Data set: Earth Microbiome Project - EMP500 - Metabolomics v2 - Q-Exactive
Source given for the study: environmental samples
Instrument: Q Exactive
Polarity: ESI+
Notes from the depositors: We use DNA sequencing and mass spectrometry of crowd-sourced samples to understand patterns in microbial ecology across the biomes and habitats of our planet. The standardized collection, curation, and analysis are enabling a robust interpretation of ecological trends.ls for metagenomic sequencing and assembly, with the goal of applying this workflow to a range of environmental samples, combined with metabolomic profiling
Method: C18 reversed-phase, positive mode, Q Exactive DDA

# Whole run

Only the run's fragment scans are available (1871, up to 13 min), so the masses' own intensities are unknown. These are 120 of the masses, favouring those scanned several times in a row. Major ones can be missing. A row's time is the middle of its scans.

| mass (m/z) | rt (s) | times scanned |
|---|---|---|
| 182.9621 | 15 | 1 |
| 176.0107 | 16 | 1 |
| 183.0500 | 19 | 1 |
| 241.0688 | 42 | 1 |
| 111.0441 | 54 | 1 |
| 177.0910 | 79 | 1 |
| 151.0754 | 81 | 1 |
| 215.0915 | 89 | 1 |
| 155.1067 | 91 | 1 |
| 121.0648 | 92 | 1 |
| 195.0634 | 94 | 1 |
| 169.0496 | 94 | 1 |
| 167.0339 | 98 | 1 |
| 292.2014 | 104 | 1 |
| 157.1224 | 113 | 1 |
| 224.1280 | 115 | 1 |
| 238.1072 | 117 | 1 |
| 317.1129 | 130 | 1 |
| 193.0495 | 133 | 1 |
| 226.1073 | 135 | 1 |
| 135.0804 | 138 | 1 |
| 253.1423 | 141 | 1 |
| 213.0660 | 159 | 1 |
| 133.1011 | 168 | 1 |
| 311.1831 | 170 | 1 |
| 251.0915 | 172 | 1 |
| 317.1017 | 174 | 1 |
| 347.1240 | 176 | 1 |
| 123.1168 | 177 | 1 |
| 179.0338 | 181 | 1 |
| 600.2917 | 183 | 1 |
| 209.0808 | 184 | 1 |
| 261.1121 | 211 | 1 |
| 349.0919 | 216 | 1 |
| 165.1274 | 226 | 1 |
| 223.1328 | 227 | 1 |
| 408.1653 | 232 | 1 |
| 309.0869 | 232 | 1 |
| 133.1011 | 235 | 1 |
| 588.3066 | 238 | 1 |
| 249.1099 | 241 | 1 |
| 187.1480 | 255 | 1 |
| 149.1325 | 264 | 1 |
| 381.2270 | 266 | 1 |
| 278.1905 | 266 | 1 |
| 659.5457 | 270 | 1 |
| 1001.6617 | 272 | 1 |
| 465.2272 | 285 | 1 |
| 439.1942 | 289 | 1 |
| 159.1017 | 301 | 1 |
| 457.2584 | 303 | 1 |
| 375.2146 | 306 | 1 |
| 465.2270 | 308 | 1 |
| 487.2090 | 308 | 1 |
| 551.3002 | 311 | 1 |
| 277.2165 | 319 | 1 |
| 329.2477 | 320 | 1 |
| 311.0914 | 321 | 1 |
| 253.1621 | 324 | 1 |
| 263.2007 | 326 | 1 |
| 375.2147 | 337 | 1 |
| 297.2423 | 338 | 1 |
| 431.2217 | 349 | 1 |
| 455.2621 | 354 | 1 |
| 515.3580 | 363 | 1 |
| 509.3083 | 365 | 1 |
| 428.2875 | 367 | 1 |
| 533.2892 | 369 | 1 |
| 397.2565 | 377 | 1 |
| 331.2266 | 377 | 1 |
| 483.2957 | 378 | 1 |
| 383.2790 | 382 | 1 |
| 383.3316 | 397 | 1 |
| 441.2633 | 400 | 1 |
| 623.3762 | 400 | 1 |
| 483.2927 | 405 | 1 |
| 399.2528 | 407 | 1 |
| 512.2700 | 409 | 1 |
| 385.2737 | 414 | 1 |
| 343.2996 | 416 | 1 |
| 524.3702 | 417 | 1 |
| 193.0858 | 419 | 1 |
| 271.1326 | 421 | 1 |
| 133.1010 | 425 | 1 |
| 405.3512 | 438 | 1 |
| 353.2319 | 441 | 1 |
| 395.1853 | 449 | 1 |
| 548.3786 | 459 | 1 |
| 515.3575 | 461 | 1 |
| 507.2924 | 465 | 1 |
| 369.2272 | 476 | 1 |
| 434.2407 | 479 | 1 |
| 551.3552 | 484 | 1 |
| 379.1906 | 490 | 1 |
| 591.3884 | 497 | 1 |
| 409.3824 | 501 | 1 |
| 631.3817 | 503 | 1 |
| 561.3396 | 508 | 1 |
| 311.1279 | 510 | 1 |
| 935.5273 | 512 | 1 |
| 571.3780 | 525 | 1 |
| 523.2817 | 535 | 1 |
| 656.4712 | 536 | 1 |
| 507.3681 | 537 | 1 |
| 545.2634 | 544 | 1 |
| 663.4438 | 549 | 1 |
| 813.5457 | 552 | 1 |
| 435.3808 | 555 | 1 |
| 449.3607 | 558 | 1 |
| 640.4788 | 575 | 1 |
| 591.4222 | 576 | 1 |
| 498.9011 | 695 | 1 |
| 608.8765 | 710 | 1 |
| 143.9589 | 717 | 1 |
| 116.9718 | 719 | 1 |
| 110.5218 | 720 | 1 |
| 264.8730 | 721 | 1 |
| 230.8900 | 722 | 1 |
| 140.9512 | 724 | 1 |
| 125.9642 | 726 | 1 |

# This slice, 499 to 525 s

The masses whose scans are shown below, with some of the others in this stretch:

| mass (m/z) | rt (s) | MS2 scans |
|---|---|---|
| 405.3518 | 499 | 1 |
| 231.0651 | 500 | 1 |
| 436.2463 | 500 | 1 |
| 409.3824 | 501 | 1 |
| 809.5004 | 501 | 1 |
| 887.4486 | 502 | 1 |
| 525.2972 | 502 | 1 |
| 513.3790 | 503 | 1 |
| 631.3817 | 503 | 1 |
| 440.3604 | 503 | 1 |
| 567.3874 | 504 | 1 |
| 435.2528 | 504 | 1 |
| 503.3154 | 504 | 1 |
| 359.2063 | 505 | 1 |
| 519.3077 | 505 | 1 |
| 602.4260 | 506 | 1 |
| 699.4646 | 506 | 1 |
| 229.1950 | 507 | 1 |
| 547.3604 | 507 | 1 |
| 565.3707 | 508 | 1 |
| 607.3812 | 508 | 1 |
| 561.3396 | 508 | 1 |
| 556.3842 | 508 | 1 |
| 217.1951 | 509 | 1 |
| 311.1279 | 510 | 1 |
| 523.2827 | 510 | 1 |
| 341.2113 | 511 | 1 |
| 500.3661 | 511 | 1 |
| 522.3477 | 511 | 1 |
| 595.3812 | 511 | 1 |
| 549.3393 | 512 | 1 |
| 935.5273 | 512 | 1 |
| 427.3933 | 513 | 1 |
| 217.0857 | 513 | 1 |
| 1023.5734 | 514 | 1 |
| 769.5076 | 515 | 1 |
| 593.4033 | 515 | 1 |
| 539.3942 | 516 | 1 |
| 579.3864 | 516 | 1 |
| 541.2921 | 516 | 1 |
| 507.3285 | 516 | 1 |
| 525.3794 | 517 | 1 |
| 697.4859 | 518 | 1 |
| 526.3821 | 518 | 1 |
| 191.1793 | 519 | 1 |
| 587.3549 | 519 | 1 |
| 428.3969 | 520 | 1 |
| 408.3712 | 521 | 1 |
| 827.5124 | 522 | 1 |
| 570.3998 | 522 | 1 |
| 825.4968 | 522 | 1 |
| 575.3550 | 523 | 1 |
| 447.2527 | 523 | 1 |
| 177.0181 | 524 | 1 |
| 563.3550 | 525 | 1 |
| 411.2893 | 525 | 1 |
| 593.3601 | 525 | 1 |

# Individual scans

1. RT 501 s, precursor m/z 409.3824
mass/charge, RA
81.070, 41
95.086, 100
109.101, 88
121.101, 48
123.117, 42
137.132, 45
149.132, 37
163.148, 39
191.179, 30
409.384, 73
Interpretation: Composition C30H49+; not identified further. Estimated probability 1.00.
Assigned peaks: 81.070 C6H9+ | 95.086 C7H11+ | 109.101 C8H13+ | 123.117 C9H15+ | 137.132 C10H17+ | 149.132 C11H17+ | 163.148 C12H19+ | 191.179 C14H23+ | 409.384 C30H49+ precursor

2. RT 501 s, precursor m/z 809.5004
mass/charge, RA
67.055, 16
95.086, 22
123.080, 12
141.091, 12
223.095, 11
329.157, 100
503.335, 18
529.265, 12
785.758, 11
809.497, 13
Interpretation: Low-mass fragments fit 141.091 C8H13O2+, 123.080 C8H11O+, 95.086 C7H11+, 67.055 C5H7+.

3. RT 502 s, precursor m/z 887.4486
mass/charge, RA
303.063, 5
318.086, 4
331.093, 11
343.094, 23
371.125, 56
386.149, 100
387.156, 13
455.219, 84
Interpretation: C56H64NaO8+; most likely C28H32O4 as [2M+Na]+. No structure assigned. Estimated probability 0.83. Class: Benzene and substituted derivatives. Another ion of the same compound would help confirm this.
Assigned peaks: 303.063 C17H12NaO4+ | 331.093 C19H16NaO4+ | 343.094 C20H16NaO4+ | 371.125 C22H20NaO4+ | 386.149 C23H23NaO4+• | 387.156 C23H24NaO4+ | 455.219 C28H32NaO4+

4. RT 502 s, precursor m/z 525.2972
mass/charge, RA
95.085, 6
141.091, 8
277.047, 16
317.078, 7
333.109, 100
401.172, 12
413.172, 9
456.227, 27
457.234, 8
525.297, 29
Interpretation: C33H42NaO4+; most likely C33H42O4 as [M+Na]+. No structure assigned. Estimated probability 0.84.
Chance of each structure for C33H42O4 [M+Na]+: Nemorosone, CC(C)=CCC1=C(O)C2(CC=C(C)C)CC(CC=C(C)C)C(C)(C)C(C(=O)c3ccccc3)(C1=O)C2=O, p=0.07 | 7-epiclusianone, CC(C)=CCC1CC2(CC=C(C)C)C(=O)C(C(=O)c3ccccc3)=C(O)C(CC=C(C)C)(C2=O)C1(C)C, p=0.04 | none of these, p=0.89
Assigned peaks: 95.085 C7H11+ | 141.091 C8H13O2+ | 277.047 C15H10NaO4+ | 317.078 C18H14NaO4+ | 333.109 C19H18NaO4+ | 401.172 C24H26NaO4+ | 413.172 C25H26NaO4+ | 456.227 C28H33NaO4+• | 457.234 C28H34NaO4+ | 525.297 C33H42NaO4+ precursor

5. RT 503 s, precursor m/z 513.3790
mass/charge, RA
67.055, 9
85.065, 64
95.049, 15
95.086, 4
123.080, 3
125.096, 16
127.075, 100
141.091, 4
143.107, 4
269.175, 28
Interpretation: Ranked ion formulas (unconfirmed): C29H53O7+, score 0.89. Top candidate: [M+H]+ of C29H52O7. Assuming C29H53O7+: assigned ions: 269.175 C15H25O4+, 143.107 C8H15O2+, 127.075 C7H11O2+, 125.096 C8H13O+, 95.086 C7H11+, 95.049 C6H7O+, 85.065 C5H9O+, 67.055 C5H7+.

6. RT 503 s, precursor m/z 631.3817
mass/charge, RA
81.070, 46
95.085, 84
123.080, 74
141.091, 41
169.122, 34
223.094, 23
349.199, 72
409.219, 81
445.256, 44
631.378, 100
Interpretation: Low-mass fragments fit 169.122 C10H17O2+, 141.091 C8H13O2+, 123.080 C8H11O+, 95.085 C7H11+, 81.070 C6H9+. Ranked ion formulas (unconfirmed): C34H56NaO9+, score 0.32.

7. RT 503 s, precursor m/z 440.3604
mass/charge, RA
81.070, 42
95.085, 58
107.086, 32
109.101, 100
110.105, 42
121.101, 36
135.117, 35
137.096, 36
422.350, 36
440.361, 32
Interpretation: Composition C30H47O2+; not identified further. The selected precursor is its M+1 isotope peak. Estimated probability 0.93.

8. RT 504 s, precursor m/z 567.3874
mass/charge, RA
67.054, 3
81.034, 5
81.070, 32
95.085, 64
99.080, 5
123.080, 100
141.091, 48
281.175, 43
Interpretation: Composition C32H55O8+; not identified further. Estimated probability 0.95.
Assigned peaks: 81.034 C5H5O+ | 81.070 C6H9+ | 95.085 C7H11+ | 99.080 C6H11O+ | 123.080 C8H11O+ | 141.091 C8H13O2+ | 281.175 C16H25O4+

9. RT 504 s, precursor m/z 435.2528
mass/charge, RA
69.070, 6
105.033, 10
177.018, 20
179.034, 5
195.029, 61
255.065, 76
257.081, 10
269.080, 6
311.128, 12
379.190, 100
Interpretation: Ion formula probably C28H35O4+. Estimated probability 0.80. Class: Benzene and substituted derivatives.
Assigned peaks: 69.070 C5H9+ | 105.033 C7H5O+ | 177.018 C9H5O4+ | 179.034 C9H7O4+ | 255.065 C15H11O4+ | 257.081 C15H13O4+ | 269.080 C16H13O4+ | 311.128 C19H19O4+ | 379.190 C24H27O4+

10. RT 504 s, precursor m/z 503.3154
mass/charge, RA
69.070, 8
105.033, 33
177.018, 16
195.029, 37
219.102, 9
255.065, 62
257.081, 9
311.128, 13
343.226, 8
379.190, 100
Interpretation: Ion formula probably C33H43O4+. Estimated probability 0.83.
Assigned peaks: 69.070 C5H9+ | 105.033 C7H5O+ | 177.018 C9H5O4+ | 219.102 C13H15O3+ | 255.065 C15H11O4+ | 257.081 C15H13O4+ | 311.128 C19H19O4+ | 343.226 C22H31O3+ | 379.190 C24H27O4+

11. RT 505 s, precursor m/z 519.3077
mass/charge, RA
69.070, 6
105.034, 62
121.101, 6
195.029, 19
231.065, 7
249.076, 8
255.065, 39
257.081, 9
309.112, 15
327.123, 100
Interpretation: Ion formula probably C31H44NaO5+. Another ion of the same compound would help confirm this. Estimated probability 0.68.
Assigned peaks: 69.070 C5H9+ | 105.034 C7H5O+ | 195.029 C9H7O5+ | 231.065 C13H11O4+ | 249.076 C13H13O5+ | 255.065 C15H11O4+ | 257.081 C15H13O4+ | 309.112 C19H17O4+ | 327.123 C19H19O5+

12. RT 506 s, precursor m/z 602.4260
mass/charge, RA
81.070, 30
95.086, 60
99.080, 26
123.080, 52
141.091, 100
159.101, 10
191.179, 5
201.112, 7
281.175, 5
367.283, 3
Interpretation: Ranked ion formulas (unconfirmed): C32H60NO9+, score 0.75. Top candidate: [M+NH4]+ of C32H56O9. Assuming C32H60NO9+: assigned ions: 281.175 C16H25O4+, 201.112 C10H17O4+, 191.179 C14H23+, 159.101 C8H15O3+, 141.091 C8H13O2+, 123.080 C8H11O+, 99.080 C6H11O+, 95.086 C7H11+, 81.070 C6H9+.

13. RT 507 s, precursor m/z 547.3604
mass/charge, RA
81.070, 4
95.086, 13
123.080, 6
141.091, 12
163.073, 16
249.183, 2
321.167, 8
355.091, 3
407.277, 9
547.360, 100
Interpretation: Ion formula probably C30H52NaO7+. A better scan would help confirm this. Estimated probability 0.75.
Assigned peaks: 81.070 C6H9+ | 95.086 C7H11+ | 123.080 C8H11O+ | 141.091 C8H13O2+ | 163.073 C8H12NaO2+ | 249.183 C14H26NaO2+ | 321.167 C16H26NaO5+ | 407.277 C22H40NaO5+ | 547.360 C30H52NaO7+ precursor

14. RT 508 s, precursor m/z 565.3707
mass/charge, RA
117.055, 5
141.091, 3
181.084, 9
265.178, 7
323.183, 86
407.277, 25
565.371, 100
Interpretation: C30H54NaO8+; most likely C30H54O8 as [M+Na]+. No structure assigned. Estimated probability 0.85.
Assigned peaks: 117.055 C5H9O3+ | 181.084 C8H14NaO3+ | 265.178 C14H26NaO3+ | 323.183 C16H28NaO5+ | 407.277 C22H40NaO5+ | 565.371 C30H54NaO8+ precursor

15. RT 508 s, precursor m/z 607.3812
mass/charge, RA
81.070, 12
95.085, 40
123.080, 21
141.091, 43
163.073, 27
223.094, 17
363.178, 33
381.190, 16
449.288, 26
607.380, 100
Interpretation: Low-mass fragments fit 141.091 C8H13O2+, 123.080 C8H11O+, 95.085 C7H11+, 81.070 C6H9+. Ranked ion formulas (unconfirmed): C32H56NaO9+, score 0.25.

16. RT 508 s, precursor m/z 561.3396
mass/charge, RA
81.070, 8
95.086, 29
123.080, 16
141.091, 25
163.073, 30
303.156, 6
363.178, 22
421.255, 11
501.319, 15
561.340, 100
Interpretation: Ion formula probably C30H50NaO8+. Estimated probability 0.75.
Assigned peaks: 81.070 C6H9+ | 95.086 C7H11+ | 123.080 C8H11O+ | 141.091 C8H13O2+ | 163.073 C8H12NaO2+ | 363.178 C18H28NaO6+ | 421.255 C22H38NaO6+ | 501.319 C28H46NaO6+ | 561.340 C30H50NaO8+ precursor

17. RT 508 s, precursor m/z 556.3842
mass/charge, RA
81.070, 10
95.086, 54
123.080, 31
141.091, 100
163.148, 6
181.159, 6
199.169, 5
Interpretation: Composition C30H54NO8+; not identified further. Estimated probability 0.96.
Assigned peaks: 81.070 C6H9+ | 95.086 C7H11+ | 123.080 C8H11O+ | 141.091 C8H13O2+ | 163.148 C12H19+ | 181.159 C12H21O+ | 199.169 C12H23O2+

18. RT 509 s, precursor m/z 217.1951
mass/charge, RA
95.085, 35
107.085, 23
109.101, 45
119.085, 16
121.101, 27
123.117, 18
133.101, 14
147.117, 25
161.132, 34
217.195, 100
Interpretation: Composition C16H25+; not identified further. Estimated probability 1.00.
Assigned peaks: 95.085 C7H11+ | 107.085 C8H11+ | 109.101 C8H13+ | 119.085 C9H11+ | 123.117 C9H15+ | 133.101 C10H13+ | 147.117 C11H15+ | 161.132 C12H17+ | 217.195 C16H25+ precursor

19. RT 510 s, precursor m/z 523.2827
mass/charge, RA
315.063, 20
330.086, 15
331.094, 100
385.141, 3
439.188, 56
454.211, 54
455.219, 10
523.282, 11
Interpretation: C33H40NaO4+; most likely C33H40O4 as [M+Na]+. No structure assigned. Estimated probability 0.73.
Chance of each structure for C33H40O4 [M+Na]+: CC(C)=CCC1CC2(CC=C(C)C)C(=O)C3=C(OC(C)(C)C=C3)C(C(=O)c3ccccc3)(C2=O)C1(C)C, p=0.09 | CC(C)=CCCC(C)=CCC1(CC=C(C)C)C(O)=C(C(=O)c2ccccc2)C(=O)C2=C1OC(C)(C)C=C2 (in silico), p=0.07 | C=C(C)C1CC23CC(CC=C(C)C)C(C)(C)C(CC=C(C)C)(C(=O)C(C(=O)c4ccccc4)=C2O1)C3=O, p=0.04 | CC(C)=CCC1CC2(CC=C(C)C)C(=O)c3c(oc4ccccc4c3=O)C(CC=C(C)C)(C2=O)C1(C)C (in silico), p=0.03 | none of these, p=0.77
Assigned peaks: 315.063 C18H12NaO4+ | 330.086 C19H15NaO4+• | 331.094 C19H16NaO4+ | 439.188 C27H28NaO4+ | 454.211 C28H31NaO4+• | 455.219 C28H32NaO4+ | 523.282 C33H40NaO4+ precursor

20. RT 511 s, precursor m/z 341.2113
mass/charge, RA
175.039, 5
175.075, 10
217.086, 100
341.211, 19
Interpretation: Composition C22H29O3+; not identified further. Estimated probability 1.00.
Assigned peaks: 175.039 C10H7O3+ | 175.075 C11H11O2+ | 217.086 C13H13O3+ | 341.211 C22H29O3+ precursor

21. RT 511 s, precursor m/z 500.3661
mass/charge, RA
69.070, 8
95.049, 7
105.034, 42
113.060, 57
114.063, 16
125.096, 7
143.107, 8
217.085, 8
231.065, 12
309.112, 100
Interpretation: Low-mass fragments fit 143.107 C8H15O2+, 125.096 C8H13O+, 113.060 C6H9O2+, 95.049 C6H7O+, 69.070 C5H9+.

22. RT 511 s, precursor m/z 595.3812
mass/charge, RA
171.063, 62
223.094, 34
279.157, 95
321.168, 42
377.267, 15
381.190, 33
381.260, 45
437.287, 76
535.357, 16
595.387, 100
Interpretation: Ranked ion formulas (unconfirmed): C31H56NaO9+, score 0.21.

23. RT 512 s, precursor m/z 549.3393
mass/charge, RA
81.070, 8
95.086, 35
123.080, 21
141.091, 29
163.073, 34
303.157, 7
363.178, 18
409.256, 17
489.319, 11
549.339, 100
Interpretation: Ion formula probably C29H50NaO8+. Estimated probability 0.53.
Assigned peaks: 81.070 C6H9+ | 95.086 C7H11+ | 123.080 C8H11O+ | 141.091 C8H13O2+ | 163.073 C8H12NaO2+ | 303.157 C16H24NaO4+ | 363.178 C18H28NaO6+ | 409.256 C21H38NaO6+ | 489.319 C27H46NaO6+ | 549.339 C29H50NaO8+ precursor

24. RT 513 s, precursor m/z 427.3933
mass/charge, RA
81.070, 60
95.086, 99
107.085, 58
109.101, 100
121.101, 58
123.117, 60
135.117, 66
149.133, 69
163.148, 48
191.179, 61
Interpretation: C30H51O+; most likely C30H50O as [M+H]+. No structure assigned. Estimated probability 0.94. Class: Prenol lipids.
Chance of each structure for C30H50O [M+H]+: Friedelin, CC1C(=O)CCC2C1(C)CCC1C2(C)CCC2(C)C3CC(C)(C)CCC3(C)CCC12C, p=0.48 | Germanicol, CC1(C)C=C2C3CCC4C5(C)CCC(O)C(C)(C)C5CCC4(C)C3(C)CCC2(C)CC1, p=0.08 | CC1C(=O)CCC2C1(C)CCC1(C)C3(C)CCC4(C)CCC(C)(C)CC4C3CCC21C, p=0.05 | CC1CC(C)(C)CC2C1CCC1(C)C3CCC4(C)C(C)C(=O)CCC4C3(C)CCC21C, p=0.03 | none of these, p=0.36
Assigned peaks: 81.070 C6H9+ | 95.086 C7H11+ | 107.085 C8H11+ | 109.101 C8H13+ | 123.117 C9H15+ | 135.117 C10H15+ | 149.133 C11H17+ | 163.148 C12H19+ | 191.179 C14H23+

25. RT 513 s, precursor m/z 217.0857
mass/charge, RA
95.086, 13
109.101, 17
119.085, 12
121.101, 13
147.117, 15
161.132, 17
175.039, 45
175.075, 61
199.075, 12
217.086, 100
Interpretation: Composition C13H13O3+; not identified further. Estimated probability 0.99.
Assigned peaks: 119.085 C9H11+ | 175.039 C10H7O3+ | 175.075 C11H11O2+ | 199.075 C13H11O2+ | 217.086 C13H13O3+ precursor

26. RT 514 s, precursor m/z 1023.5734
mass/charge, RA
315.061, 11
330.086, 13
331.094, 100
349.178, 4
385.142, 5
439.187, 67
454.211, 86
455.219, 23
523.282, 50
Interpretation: Comes out with scan 19, and together they fit one molecule, C33H40O4, as [M+Na]+ there and [2M+Na]+ here. So this ion is probably C66H80NaO8+.
Assigned peaks: 330.086 C19H15NaO4+• | 331.094 C19H16NaO4+ | 385.142 C23H22NaO4+ | 439.187 C27H28NaO4+ | 454.211 C28H31NaO4+• | 455.219 C28H32NaO4+

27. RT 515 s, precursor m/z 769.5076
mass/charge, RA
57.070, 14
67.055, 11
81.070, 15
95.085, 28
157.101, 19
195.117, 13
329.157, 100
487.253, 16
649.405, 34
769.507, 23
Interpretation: Low-mass fragments fit 157.101 C12H13+, 95.085 C7H11+, 81.070 C6H9+, 67.055 C5H7+, 57.070 C4H9+.

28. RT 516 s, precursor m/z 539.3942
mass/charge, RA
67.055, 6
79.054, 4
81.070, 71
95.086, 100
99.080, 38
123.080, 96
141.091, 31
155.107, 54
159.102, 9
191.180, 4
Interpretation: Ranked ion formulas (unconfirmed): C31H55O7+, score 0.90. Top candidate: [M+H]+ of C31H54O7. Assuming C31H55O7+: fragment formulas: 191.180 C14H23+, 159.102 C8H15O3+, 155.107 C9H15O2+, 141.091 C8H13O2+, 123.080 C8H11O+, 99.080 C6H11O+, 95.086 C7H11+, 81.070 C6H9+, 67.055 C5H7+.

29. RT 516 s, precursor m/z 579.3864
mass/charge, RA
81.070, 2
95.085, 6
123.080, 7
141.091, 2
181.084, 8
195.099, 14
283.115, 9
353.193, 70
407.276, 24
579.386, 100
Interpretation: Low-mass fragments fit 123.080 C8H11O+, 95.085 C7H11+. Ranked ion formulas (unconfirmed): C31H56NaO8+, score 0.14.

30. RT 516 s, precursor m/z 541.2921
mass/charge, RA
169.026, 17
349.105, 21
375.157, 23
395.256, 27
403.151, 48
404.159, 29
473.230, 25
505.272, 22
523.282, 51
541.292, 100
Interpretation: C33H42NaO5+; most likely C33H42O5 as [M+Na]+. No structure assigned. Estimated probability 0.97.
Assigned peaks: 169.026 C9H6NaO2+ | 349.105 C19H18NaO5+ | 375.157 C22H24NaO4+ | 395.256 C24H36NaO3+ | 403.151 C23H24NaO5+ | 404.159 C23H25NaO5+• | 473.230 C28H34NaO5+ | 523.282 C33H40NaO4+ | 541.292 C33H42NaO5+ precursor

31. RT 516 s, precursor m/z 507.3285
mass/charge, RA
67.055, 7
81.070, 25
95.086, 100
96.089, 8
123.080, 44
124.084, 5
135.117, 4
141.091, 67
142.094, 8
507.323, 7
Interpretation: Low-mass fragments fit 141.091 C8H13O2+, 123.080 C8H11O+, 95.086 C7H11+, 81.070 C6H9+, 67.055 C5H7+. Ranked ion formulas (unconfirmed): C27H48NaO7+, score 0.15; C24H47N2O9+, score 0.14.

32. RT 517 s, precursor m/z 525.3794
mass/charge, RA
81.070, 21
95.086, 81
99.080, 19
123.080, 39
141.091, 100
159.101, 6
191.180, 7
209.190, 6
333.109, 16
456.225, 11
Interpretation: Low-mass fragments fit 159.101 C8H15O3+, 141.091 C8H13O2+, 123.080 C8H11O+, 99.080 C6H11O+, 95.086 C7H11+, 81.070 C6H9+. Ranked ion formulas (unconfirmed): C30H53O7+, score 0.37.

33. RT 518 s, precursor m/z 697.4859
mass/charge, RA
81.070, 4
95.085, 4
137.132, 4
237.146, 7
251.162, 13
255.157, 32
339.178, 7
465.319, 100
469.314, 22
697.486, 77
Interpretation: Ion formula probably C37H70NaO10+. Estimated probability 0.55.
Assigned peaks: 81.070 C6H9+ | 95.085 C7H11+ | 237.146 C12H22NaO3+ | 251.162 C13H24NaO3+ | 255.157 C12H24NaO4+ | 339.178 C16H28NaO6+ | 465.319 C25H46NaO6+ | 469.314 C24H46NaO7+ | 697.486 C37H70NaO10+ precursor

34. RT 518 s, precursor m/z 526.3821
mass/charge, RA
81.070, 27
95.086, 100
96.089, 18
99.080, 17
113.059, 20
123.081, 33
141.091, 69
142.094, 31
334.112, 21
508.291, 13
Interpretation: Low-mass fragments fit 141.091 C8H13O2+, 123.081 C8H11O+, 113.059 C6H9O2+, 99.080 C6H11O+, 95.086 C7H11+, 81.070 C6H9+.

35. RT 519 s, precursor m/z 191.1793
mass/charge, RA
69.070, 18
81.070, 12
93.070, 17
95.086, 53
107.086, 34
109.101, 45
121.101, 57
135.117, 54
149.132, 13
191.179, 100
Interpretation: Composition C14H23+; not identified further. Estimated probability 1.00.
Assigned peaks: 69.070 C5H9+ | 81.070 C6H9+ | 93.070 C7H9+ | 95.086 C7H11+ | 107.086 C8H11+ | 109.101 C8H13+ | 135.117 C10H15+ | 149.132 C11H17+ | 191.179 C14H23+ precursor

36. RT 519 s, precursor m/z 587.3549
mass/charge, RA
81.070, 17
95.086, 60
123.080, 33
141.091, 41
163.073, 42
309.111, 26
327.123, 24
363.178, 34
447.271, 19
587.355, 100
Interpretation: Low-mass fragments fit 141.091 C8H13O2+, 123.080 C8H11O+, 95.086 C7H11+, 81.070 C6H9+. Ranked ion formulas (unconfirmed): C32H52NaO8+, score 0.27.

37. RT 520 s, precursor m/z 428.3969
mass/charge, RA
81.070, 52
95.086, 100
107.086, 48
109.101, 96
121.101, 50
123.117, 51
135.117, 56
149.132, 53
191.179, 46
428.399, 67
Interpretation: Ion formula probably C30H51O+. The selected precursor is its M+1 isotope peak. Estimated probability 0.56.

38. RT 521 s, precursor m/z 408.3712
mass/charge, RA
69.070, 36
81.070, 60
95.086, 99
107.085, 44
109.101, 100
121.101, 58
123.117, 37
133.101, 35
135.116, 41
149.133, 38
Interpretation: Composition C30H47+; not identified further. The selected precursor is its M+1 isotope peak. Estimated probability 0.95.

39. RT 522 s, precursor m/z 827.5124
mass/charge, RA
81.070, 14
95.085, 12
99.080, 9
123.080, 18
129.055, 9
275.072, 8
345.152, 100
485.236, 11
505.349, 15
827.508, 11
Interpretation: Low-mass fragments fit 123.080 C8H11O+, 99.080 C6H11O+, 95.085 C7H11+, 81.070 C6H9+.

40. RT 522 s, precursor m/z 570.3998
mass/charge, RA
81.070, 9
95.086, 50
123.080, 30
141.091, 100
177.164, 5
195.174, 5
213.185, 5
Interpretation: Ion formula probably C31H56NO8+. Estimated probability 0.79.
Assigned peaks: 81.070 C6H9+ | 95.086 C7H11+ | 123.080 C8H11O+ | 141.091 C8H13O2+ | 177.164 C13H21+ | 195.174 C13H23O+ | 213.185 C13H25O2+

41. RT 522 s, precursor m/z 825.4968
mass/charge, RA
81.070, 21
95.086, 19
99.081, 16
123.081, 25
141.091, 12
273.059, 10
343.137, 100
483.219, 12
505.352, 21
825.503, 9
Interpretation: Low-mass fragments fit 141.091 C8H13O2+, 123.081 C8H11O+, 99.081 C6H11O+, 95.086 C7H11+, 81.070 C6H9+.

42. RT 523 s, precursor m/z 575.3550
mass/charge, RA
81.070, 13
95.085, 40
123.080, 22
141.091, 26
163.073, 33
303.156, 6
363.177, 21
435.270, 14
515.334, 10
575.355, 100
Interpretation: Ion formula probably C31H52NaO8+. Another ion of the same compound would help confirm this. Estimated probability 0.78.
Assigned peaks: 81.070 C6H9+ | 95.085 C7H11+ | 123.080 C8H11O+ | 141.091 C8H13O2+ | 163.073 C8H12NaO2+ | 303.156 C16H24NaO4+ | 363.177 C18H28NaO6+ | 435.270 C23H40NaO6+ | 515.334 C29H48NaO6+ | 575.355 C31H52NaO8+ precursor

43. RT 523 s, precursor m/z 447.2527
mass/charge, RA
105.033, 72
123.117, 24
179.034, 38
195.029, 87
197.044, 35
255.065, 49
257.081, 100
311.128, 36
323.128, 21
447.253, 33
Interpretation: Low-mass fragments fit 123.117 C9H15+. Ranked ion formulas (unconfirmed): C21H39N2O6S+, score 0.24.

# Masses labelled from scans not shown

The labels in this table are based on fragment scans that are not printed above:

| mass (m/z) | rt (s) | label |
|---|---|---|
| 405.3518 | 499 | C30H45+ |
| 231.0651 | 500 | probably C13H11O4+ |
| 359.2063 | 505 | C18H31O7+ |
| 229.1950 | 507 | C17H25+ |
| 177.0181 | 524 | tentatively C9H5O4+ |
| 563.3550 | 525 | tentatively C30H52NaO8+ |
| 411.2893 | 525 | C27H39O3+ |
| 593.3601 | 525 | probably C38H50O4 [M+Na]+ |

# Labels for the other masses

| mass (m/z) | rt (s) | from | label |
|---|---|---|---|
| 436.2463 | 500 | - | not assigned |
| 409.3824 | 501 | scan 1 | C30H49+ |
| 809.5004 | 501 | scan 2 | not assigned |
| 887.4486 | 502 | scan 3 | probably C28H32O4 [2M+Na]+ |
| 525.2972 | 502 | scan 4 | probably C33H42O4 [M+Na]+ |
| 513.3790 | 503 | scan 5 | not assigned |
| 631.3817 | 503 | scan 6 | not assigned |
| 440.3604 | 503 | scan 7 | perhaps an isotope peak of C30H47O2+ |
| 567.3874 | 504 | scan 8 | C32H55O8+ |
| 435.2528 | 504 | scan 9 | tentatively C28H35O4+ |
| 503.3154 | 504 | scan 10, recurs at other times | tentatively C33H43O4+ (perhaps background, or a peak's tail) |
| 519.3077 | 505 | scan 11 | tentatively C31H44NaO5+ |
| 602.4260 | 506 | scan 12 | not assigned |
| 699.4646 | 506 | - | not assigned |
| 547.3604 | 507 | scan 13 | tentatively C30H52NaO7+ |
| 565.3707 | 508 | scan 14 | probably C30H54O8 [M+Na]+ |
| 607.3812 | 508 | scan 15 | not assigned |
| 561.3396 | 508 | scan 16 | tentatively C30H50NaO8+ |
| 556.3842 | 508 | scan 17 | C30H54NO8+ |
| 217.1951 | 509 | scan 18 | C16H25+ |
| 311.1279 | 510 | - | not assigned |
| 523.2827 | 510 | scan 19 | probably C33H40O4 [M+Na]+ |
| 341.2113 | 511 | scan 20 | C22H29O3+ |
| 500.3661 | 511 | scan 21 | not assigned |
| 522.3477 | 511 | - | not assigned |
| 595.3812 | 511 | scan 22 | not assigned |
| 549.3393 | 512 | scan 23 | tentatively C29H50NaO8+ |
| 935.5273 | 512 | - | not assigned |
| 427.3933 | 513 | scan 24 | probably C30H50O [M+H]+ |
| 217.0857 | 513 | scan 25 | C13H13O3+ |
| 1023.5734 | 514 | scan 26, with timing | probably [2M+Na]+ of the molecule that gives 523.2827 (C33H40O4) |
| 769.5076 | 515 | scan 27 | not assigned |
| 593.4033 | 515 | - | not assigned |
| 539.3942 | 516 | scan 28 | not assigned |
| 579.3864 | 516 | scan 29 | not assigned |
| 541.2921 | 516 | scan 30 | probably C33H42O5 [M+Na]+ |
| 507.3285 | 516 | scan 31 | not assigned |
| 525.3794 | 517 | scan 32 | not assigned |
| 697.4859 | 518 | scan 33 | tentatively C37H70NaO10+ |
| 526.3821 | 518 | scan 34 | not assigned |
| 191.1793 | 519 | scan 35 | C14H23+ |
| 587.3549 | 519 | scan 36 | not assigned |
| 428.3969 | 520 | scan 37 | perhaps an isotope peak of C30H51O+ |
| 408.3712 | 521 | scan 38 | perhaps an isotope peak of C30H47+ |
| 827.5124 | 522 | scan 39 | not assigned |
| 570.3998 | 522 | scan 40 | tentatively C31H56NO8+ |
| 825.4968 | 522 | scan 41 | not assigned |
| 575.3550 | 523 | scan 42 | tentatively C31H52NaO8+ |
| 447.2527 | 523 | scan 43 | not assigned |

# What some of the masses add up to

- At 510 s, 2 masses probably come from one molecule, C33H40O4: 523.2827 [M+Na]+ and 1023.5734 [2M+Na]+.